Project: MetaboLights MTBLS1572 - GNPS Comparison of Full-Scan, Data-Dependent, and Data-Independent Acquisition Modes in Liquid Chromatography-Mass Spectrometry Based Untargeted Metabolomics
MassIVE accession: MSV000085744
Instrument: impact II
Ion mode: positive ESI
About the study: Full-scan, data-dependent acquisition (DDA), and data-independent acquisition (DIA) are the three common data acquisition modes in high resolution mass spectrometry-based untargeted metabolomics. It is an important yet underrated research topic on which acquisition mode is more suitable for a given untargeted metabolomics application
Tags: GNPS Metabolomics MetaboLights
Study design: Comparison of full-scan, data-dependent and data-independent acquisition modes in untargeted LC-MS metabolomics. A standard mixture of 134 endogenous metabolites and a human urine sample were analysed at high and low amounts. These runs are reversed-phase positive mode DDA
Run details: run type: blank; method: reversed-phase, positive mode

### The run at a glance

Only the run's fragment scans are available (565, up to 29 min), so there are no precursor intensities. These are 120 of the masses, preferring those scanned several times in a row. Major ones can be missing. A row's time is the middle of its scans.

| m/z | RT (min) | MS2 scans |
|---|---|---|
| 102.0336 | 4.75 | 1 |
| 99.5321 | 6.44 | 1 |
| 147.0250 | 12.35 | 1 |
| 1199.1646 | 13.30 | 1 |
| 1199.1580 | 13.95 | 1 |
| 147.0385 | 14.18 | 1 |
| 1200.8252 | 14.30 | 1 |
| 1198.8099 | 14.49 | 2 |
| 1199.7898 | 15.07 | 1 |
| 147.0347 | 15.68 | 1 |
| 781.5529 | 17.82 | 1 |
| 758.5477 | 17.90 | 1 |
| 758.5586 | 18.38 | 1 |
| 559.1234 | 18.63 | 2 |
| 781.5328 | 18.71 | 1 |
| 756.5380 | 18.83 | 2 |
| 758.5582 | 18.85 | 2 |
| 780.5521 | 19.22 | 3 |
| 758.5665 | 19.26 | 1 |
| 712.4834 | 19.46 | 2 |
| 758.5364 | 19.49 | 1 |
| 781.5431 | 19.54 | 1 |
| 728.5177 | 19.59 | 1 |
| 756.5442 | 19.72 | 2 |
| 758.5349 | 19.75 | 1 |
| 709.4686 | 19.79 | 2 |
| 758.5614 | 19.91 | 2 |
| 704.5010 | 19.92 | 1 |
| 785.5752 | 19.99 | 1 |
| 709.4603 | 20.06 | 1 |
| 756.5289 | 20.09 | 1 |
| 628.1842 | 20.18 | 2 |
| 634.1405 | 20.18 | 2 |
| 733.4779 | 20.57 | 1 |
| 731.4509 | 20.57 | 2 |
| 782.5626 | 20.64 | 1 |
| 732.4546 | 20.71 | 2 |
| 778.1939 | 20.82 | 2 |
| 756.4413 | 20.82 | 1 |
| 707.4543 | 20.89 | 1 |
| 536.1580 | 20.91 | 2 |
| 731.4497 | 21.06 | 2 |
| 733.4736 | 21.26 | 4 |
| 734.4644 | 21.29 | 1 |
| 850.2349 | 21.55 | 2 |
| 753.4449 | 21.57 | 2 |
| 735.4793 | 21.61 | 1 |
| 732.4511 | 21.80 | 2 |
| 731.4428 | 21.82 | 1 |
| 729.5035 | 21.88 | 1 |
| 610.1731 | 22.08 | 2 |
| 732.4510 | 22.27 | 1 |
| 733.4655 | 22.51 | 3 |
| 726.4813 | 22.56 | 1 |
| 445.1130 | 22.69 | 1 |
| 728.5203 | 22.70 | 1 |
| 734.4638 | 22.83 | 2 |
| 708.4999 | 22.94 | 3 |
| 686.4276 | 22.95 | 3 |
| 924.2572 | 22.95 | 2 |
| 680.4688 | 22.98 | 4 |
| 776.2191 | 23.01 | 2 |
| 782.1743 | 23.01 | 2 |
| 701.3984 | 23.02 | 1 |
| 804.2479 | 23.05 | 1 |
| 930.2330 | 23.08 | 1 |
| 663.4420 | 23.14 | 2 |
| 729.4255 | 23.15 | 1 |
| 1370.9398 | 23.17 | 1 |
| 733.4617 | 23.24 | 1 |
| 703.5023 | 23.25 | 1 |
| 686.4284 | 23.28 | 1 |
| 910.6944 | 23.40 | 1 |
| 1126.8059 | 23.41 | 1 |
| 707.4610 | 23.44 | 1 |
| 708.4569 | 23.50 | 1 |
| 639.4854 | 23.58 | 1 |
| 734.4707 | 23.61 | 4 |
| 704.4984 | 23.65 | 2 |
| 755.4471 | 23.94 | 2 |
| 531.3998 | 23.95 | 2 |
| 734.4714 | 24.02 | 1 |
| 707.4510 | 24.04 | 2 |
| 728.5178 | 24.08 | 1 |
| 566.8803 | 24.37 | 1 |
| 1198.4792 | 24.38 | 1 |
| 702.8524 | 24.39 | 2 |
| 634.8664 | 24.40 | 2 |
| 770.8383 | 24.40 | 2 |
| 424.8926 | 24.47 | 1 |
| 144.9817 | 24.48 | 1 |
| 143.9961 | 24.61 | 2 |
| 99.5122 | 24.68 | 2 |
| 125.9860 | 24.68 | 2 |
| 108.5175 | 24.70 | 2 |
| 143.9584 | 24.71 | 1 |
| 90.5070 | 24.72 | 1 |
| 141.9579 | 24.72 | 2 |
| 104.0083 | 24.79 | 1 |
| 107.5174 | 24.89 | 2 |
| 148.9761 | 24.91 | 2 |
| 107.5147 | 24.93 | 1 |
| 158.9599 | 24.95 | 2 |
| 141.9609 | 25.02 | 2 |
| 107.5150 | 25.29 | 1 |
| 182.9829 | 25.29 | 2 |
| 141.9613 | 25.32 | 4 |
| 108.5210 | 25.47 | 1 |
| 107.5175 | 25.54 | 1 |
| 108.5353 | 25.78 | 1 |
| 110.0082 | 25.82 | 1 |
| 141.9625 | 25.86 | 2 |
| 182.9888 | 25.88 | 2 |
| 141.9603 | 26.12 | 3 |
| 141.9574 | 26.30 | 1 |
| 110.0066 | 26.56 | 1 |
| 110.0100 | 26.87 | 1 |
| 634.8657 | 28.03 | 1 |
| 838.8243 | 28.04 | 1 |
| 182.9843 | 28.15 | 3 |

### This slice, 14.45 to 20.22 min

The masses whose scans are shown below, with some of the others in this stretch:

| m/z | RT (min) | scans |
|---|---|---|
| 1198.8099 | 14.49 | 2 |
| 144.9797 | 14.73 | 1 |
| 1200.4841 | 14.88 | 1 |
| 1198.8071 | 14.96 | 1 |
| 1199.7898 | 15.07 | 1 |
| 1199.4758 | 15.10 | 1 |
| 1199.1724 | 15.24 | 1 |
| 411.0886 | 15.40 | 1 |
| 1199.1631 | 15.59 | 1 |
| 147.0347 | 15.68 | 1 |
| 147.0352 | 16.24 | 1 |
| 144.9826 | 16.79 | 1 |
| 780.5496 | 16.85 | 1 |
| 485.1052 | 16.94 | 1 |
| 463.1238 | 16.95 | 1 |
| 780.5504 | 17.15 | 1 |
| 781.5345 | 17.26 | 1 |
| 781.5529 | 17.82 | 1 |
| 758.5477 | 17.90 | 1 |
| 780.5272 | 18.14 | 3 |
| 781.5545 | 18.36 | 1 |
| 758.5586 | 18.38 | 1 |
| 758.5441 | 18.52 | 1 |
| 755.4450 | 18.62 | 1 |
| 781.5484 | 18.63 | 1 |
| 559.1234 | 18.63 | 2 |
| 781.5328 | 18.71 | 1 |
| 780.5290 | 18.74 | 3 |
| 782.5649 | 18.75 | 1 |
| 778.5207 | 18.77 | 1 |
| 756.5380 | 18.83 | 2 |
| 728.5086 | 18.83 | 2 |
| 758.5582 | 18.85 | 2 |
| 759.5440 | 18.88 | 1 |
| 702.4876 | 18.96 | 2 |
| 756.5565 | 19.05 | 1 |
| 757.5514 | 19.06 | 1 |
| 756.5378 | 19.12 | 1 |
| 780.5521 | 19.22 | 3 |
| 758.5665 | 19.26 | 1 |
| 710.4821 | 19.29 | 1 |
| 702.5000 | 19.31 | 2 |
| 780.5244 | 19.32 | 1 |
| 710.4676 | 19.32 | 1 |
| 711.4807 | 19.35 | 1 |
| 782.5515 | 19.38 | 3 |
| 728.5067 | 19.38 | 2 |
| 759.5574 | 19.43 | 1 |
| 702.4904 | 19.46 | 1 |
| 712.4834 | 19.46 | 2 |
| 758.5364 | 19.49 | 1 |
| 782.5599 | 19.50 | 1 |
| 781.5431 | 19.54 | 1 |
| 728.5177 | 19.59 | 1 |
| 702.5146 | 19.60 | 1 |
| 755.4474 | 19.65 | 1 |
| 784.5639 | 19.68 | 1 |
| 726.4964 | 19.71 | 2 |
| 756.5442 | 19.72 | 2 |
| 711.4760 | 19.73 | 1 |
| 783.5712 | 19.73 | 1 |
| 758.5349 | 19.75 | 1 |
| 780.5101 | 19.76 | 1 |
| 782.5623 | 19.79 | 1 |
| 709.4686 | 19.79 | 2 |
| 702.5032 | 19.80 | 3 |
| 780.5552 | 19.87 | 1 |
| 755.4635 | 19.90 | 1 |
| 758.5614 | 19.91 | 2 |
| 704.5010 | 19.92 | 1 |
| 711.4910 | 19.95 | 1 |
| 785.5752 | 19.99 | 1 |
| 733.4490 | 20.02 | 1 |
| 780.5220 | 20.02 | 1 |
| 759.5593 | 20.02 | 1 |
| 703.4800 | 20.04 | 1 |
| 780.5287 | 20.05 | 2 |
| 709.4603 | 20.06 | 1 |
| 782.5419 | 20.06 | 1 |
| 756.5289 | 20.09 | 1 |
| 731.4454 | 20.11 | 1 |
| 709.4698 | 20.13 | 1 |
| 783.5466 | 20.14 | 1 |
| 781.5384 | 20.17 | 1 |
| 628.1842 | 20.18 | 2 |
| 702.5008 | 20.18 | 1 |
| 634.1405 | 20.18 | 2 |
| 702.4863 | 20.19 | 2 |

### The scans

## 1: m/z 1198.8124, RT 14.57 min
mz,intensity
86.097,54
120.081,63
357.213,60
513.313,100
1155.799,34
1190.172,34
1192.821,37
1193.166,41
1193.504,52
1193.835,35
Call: Losses from the precursor: HNCO to 1155.799. No confident formula. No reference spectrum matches.

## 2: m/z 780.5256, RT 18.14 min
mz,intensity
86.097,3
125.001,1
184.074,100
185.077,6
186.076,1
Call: Tentative composition C43H75NO9P+.
Assigned peaks: 184.074 = C5H15NO4P+

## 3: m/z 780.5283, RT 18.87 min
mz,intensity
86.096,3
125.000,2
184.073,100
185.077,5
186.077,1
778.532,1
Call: Tentative composition C43H75NO9P+.
Assigned peaks: 184.073 = C5H15NO4P+

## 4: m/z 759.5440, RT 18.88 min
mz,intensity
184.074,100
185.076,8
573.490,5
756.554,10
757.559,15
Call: C44H76N2O6P+; most likely C44H75N2O6P as [M+H]+. No structure assigned. Estimated probability 0.81.

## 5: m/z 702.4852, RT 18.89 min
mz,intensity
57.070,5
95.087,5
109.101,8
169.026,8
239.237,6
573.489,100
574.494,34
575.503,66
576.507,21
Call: No confident formula. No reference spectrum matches.

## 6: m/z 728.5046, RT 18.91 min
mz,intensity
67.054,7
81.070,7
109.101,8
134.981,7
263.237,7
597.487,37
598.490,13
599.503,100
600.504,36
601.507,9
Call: Ranked ion formulas (unconfirmed): C43H71NO6P+ 0.08. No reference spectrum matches.

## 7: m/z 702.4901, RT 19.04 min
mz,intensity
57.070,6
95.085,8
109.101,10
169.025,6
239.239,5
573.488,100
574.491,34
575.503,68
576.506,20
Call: Ranked ion formulas (unconfirmed): C41H69NO6P+ 0.11. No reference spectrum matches.

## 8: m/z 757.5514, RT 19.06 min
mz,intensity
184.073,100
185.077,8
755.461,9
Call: C41H78N2O8P+; most likely C41H74NO8P as [M+NH4]+. No structure assigned. Estimated probability 0.81.
Assigned peaks: 184.073 = C5H15NO4P+

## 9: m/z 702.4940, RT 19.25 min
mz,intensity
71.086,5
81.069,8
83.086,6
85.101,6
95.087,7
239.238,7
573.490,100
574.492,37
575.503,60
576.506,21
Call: Ranked ion formulas (unconfirmed): C41H68NO8+ 0.19. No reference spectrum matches.

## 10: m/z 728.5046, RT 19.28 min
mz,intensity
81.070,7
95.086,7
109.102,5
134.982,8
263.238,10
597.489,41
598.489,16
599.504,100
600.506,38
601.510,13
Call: Ranked ion formulas (unconfirmed): C43H71NO6P+ 0.10. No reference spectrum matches.

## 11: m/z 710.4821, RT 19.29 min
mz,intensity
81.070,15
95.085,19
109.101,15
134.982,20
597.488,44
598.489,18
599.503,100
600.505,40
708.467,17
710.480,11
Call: No confident formula. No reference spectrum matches.

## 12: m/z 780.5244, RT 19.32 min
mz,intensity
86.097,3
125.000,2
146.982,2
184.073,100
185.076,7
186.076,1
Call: Tentative composition C43H75NO9P+.
Assigned peaks: 184.073 = C5H15NO4P+

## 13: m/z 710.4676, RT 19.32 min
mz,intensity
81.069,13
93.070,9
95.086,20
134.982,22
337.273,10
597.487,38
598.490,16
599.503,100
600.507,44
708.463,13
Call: No confident formula. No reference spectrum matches.

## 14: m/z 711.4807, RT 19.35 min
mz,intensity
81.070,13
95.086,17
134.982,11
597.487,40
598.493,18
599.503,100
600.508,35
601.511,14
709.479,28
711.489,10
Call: No confident formula. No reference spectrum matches.

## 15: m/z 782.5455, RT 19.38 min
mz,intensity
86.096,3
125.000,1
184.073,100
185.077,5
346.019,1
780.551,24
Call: Tentative composition C43H77NO9P+.
Assigned peaks: 184.073 = C5H15NO4P+

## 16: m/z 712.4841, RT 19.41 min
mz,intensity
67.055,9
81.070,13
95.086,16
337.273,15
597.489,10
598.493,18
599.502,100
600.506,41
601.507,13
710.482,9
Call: Ranked ion formulas (unconfirmed): C37H72NNaO8P+ 0.31. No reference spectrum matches.

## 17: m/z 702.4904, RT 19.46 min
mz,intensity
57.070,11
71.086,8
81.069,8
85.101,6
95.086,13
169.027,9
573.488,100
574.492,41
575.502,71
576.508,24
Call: Ranked ion formulas (unconfirmed): C41H69NO6P+ 0.16. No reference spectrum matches.

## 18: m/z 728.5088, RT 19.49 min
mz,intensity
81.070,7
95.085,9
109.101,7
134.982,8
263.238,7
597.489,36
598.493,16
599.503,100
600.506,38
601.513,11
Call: Ranked ion formulas (unconfirmed): C41H71NNaO8+ 0.11. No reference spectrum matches.

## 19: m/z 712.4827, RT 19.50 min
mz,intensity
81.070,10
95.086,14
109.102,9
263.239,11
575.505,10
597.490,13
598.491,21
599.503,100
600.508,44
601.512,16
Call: No confident formula. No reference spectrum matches.

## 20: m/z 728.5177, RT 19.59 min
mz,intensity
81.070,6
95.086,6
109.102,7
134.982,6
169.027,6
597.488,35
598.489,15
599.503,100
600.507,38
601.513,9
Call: Ranked ion formulas (unconfirmed): C43H70NO8+ 0.15. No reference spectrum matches.

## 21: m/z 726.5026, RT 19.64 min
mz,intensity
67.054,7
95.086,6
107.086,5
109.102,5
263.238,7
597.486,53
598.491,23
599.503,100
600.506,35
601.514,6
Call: Tentative composition C38H74NNaO8P+. Another ion of the same compound would help confirm this. Estimated probability 0.66.
Assigned peaks: 95.086 = C7H11+ | 107.086 = C8H11+ | 109.102 = C8H13+ | 263.238 = C18H31O+ | 599.503 = C37H68NaO4+

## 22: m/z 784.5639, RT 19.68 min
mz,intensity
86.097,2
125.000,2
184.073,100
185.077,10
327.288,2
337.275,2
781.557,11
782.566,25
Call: Tentative composition C43H79NO9P+.
Assigned peaks: 184.073 = C5H15NO4P+

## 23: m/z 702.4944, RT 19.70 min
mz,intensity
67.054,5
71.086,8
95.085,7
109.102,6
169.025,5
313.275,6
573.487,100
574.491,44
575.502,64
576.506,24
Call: Ranked ion formulas (unconfirmed): C41H68NO8+ 0.22; C39H69NNaO8+ 0.12. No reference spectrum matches.

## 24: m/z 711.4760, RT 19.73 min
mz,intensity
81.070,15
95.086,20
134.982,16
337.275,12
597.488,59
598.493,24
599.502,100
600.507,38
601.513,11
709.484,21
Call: No confident formula. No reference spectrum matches.

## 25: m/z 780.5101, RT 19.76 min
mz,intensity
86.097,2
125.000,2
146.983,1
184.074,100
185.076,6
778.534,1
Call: Tentative composition C43H75NO9P+.
Assigned peaks: 184.074 = C5H15NO4P+

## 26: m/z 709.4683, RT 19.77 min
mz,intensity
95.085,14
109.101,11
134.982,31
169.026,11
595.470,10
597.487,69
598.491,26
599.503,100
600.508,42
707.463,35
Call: No confident formula. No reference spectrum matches.

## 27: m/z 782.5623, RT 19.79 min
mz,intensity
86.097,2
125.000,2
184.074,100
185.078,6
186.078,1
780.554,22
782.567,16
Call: No confident formula. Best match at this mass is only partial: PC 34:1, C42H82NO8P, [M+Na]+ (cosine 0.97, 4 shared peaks).

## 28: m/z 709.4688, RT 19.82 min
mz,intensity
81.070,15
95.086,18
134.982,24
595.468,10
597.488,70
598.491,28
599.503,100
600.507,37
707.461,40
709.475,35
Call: No confident formula. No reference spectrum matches.

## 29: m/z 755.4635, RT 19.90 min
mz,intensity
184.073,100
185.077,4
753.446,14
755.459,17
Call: A weak lead: PS 33:6, C39H64NO10P, [M+NH4]+. Estimated probability 0.53.
Assigned peaks: 184.073 = C5H15NO4P+ | 755.459 = C39H68N2O10P+ precursor

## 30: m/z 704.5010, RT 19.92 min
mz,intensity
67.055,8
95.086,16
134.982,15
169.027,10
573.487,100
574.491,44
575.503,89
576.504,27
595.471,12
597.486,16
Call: No confident formula. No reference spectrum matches.

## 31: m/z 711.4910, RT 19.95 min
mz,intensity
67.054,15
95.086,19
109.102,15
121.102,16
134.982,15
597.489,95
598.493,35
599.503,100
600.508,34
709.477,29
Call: No confident formula. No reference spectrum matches.

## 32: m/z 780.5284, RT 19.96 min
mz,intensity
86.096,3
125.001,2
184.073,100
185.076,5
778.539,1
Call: Tentative composition C43H75NO9P+.
Assigned peaks: 184.073 = C5H15NO4P+

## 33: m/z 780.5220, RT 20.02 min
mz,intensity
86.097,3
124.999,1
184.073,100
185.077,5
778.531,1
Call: Tentative composition C43H75NO9P+.
Assigned peaks: 184.073 = C5H15NO4P+

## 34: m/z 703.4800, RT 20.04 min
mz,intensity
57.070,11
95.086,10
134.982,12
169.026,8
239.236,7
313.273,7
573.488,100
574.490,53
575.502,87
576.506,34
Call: No confident formula. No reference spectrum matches.

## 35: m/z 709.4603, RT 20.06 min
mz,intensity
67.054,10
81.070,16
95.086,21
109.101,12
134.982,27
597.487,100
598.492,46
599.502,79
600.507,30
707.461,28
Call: No confident formula. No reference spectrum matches.

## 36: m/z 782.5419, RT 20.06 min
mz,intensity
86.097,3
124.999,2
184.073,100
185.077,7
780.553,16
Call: Tentative composition C43H77NO9P+.
Assigned peaks: 184.073 = C5H15NO4P+

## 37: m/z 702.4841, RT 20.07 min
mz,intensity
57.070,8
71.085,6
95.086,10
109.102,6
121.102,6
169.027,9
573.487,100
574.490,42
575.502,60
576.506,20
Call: No confident formula. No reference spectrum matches.

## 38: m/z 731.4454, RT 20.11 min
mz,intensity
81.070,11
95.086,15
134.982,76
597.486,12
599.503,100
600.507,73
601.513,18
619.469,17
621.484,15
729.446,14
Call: No confident formula. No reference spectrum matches.

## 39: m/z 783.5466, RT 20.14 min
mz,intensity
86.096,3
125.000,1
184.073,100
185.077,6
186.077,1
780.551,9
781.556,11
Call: Tentative composition C43H77NO9P+.

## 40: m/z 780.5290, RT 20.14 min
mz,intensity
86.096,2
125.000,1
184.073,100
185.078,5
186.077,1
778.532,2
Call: Tentative composition C43H75NO9P+.
Assigned peaks: 184.073 = C5H15NO4P+

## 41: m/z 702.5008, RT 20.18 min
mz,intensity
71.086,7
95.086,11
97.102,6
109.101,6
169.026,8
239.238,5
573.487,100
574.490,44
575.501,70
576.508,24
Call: Ranked ion formulas (unconfirmed): C41H68NO8+ 0.22. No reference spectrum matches.

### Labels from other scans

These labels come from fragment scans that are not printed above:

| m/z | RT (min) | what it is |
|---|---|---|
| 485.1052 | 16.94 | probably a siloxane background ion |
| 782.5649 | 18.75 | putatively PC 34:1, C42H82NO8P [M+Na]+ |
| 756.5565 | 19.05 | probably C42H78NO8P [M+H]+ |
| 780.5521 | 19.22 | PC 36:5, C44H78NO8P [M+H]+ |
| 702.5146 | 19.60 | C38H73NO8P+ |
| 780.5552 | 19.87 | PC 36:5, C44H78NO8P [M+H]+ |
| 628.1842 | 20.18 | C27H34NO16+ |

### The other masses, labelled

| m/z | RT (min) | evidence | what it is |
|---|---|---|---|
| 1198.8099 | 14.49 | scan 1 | unlabelled |
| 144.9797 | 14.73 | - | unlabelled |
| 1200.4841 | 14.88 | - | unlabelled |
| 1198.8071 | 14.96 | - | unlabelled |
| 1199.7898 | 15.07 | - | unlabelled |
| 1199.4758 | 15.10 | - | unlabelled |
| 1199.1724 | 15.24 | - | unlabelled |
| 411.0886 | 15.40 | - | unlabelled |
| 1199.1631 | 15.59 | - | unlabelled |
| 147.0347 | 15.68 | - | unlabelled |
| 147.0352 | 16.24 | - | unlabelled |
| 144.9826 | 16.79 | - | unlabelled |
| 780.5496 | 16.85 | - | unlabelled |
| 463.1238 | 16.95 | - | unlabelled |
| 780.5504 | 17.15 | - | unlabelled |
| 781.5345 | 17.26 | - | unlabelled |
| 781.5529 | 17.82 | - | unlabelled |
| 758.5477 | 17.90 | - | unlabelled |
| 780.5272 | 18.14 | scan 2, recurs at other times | tentatively C43H75NO9P+ (perhaps background, or a peak's tail) |
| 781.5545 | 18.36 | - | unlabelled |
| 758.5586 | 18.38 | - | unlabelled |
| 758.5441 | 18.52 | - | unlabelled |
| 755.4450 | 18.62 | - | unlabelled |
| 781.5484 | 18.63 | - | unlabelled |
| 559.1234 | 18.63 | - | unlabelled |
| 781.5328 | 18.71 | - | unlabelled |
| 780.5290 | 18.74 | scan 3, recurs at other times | tentatively C43H75NO9P+ (perhaps background, or a peak's tail) |
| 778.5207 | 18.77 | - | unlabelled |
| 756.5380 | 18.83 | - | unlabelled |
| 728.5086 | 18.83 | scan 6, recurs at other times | unlabelled (perhaps background, or a peak's tail) |
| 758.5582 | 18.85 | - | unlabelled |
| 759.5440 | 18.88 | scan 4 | probably C44H75N2O6P [M+H]+ |
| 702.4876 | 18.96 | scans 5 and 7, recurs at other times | unlabelled (perhaps background, or a peak's tail) |
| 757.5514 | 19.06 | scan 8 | probably C41H74NO8P [M+NH4]+ |
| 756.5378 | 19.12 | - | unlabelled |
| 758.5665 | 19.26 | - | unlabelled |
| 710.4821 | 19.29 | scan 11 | unlabelled |
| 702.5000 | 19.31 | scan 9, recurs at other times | unlabelled (perhaps background, or a peak's tail) |
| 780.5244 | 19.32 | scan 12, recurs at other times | tentatively C43H75NO9P+ (perhaps background, or a peak's tail) |
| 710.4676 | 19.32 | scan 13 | unlabelled |
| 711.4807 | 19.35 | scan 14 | unlabelled |
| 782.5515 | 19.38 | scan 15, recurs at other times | tentatively C43H77NO9P+ (perhaps background, or a peak's tail) |
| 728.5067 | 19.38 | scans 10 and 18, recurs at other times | unlabelled (perhaps background, or a peak's tail) |
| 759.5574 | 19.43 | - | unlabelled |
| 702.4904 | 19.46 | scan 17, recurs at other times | unlabelled (perhaps background, or a peak's tail) |
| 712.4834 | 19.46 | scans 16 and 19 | unlabelled |
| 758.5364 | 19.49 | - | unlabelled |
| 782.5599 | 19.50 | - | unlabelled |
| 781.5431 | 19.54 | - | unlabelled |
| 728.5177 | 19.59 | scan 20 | unlabelled |
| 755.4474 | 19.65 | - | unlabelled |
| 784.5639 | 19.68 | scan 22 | tentatively C43H79NO9P+ |
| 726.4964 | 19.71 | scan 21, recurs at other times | tentatively C38H74NNaO8P+ (perhaps background, or a peak's tail) |
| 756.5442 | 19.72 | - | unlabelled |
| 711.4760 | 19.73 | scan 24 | unlabelled |
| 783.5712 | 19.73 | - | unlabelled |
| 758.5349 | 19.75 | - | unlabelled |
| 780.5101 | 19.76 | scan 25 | tentatively C43H75NO9P+ |
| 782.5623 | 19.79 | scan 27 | unlabelled |
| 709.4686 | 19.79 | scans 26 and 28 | unlabelled |
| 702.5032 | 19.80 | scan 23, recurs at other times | unlabelled (perhaps background, or a peak's tail) |
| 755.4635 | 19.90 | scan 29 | tentatively PS 33:6, C39H64NO10P [M+NH4]+ |
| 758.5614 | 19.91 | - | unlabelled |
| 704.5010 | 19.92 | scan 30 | unlabelled |
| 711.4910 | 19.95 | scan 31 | unlabelled |
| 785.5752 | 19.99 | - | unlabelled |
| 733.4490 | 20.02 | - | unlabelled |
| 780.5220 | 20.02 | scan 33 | tentatively C43H75NO9P+ |
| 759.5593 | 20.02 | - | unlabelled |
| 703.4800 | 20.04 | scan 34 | unlabelled |
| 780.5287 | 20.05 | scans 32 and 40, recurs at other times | tentatively C43H75NO9P+ (perhaps background, or a peak's tail) |
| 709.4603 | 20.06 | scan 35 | unlabelled |
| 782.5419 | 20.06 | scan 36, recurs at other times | tentatively C43H77NO9P+ (perhaps background, or a peak's tail) |
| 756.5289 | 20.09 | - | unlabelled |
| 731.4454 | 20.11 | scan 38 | unlabelled |
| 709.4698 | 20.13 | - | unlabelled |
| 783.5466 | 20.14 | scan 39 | perhaps an isotope peak of C43H77NO9P+ |
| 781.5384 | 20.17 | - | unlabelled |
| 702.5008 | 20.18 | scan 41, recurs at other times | unlabelled (perhaps background, or a peak's tail) |
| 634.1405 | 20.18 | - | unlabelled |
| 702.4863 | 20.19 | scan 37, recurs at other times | unlabelled (perhaps background, or a peak's tail) |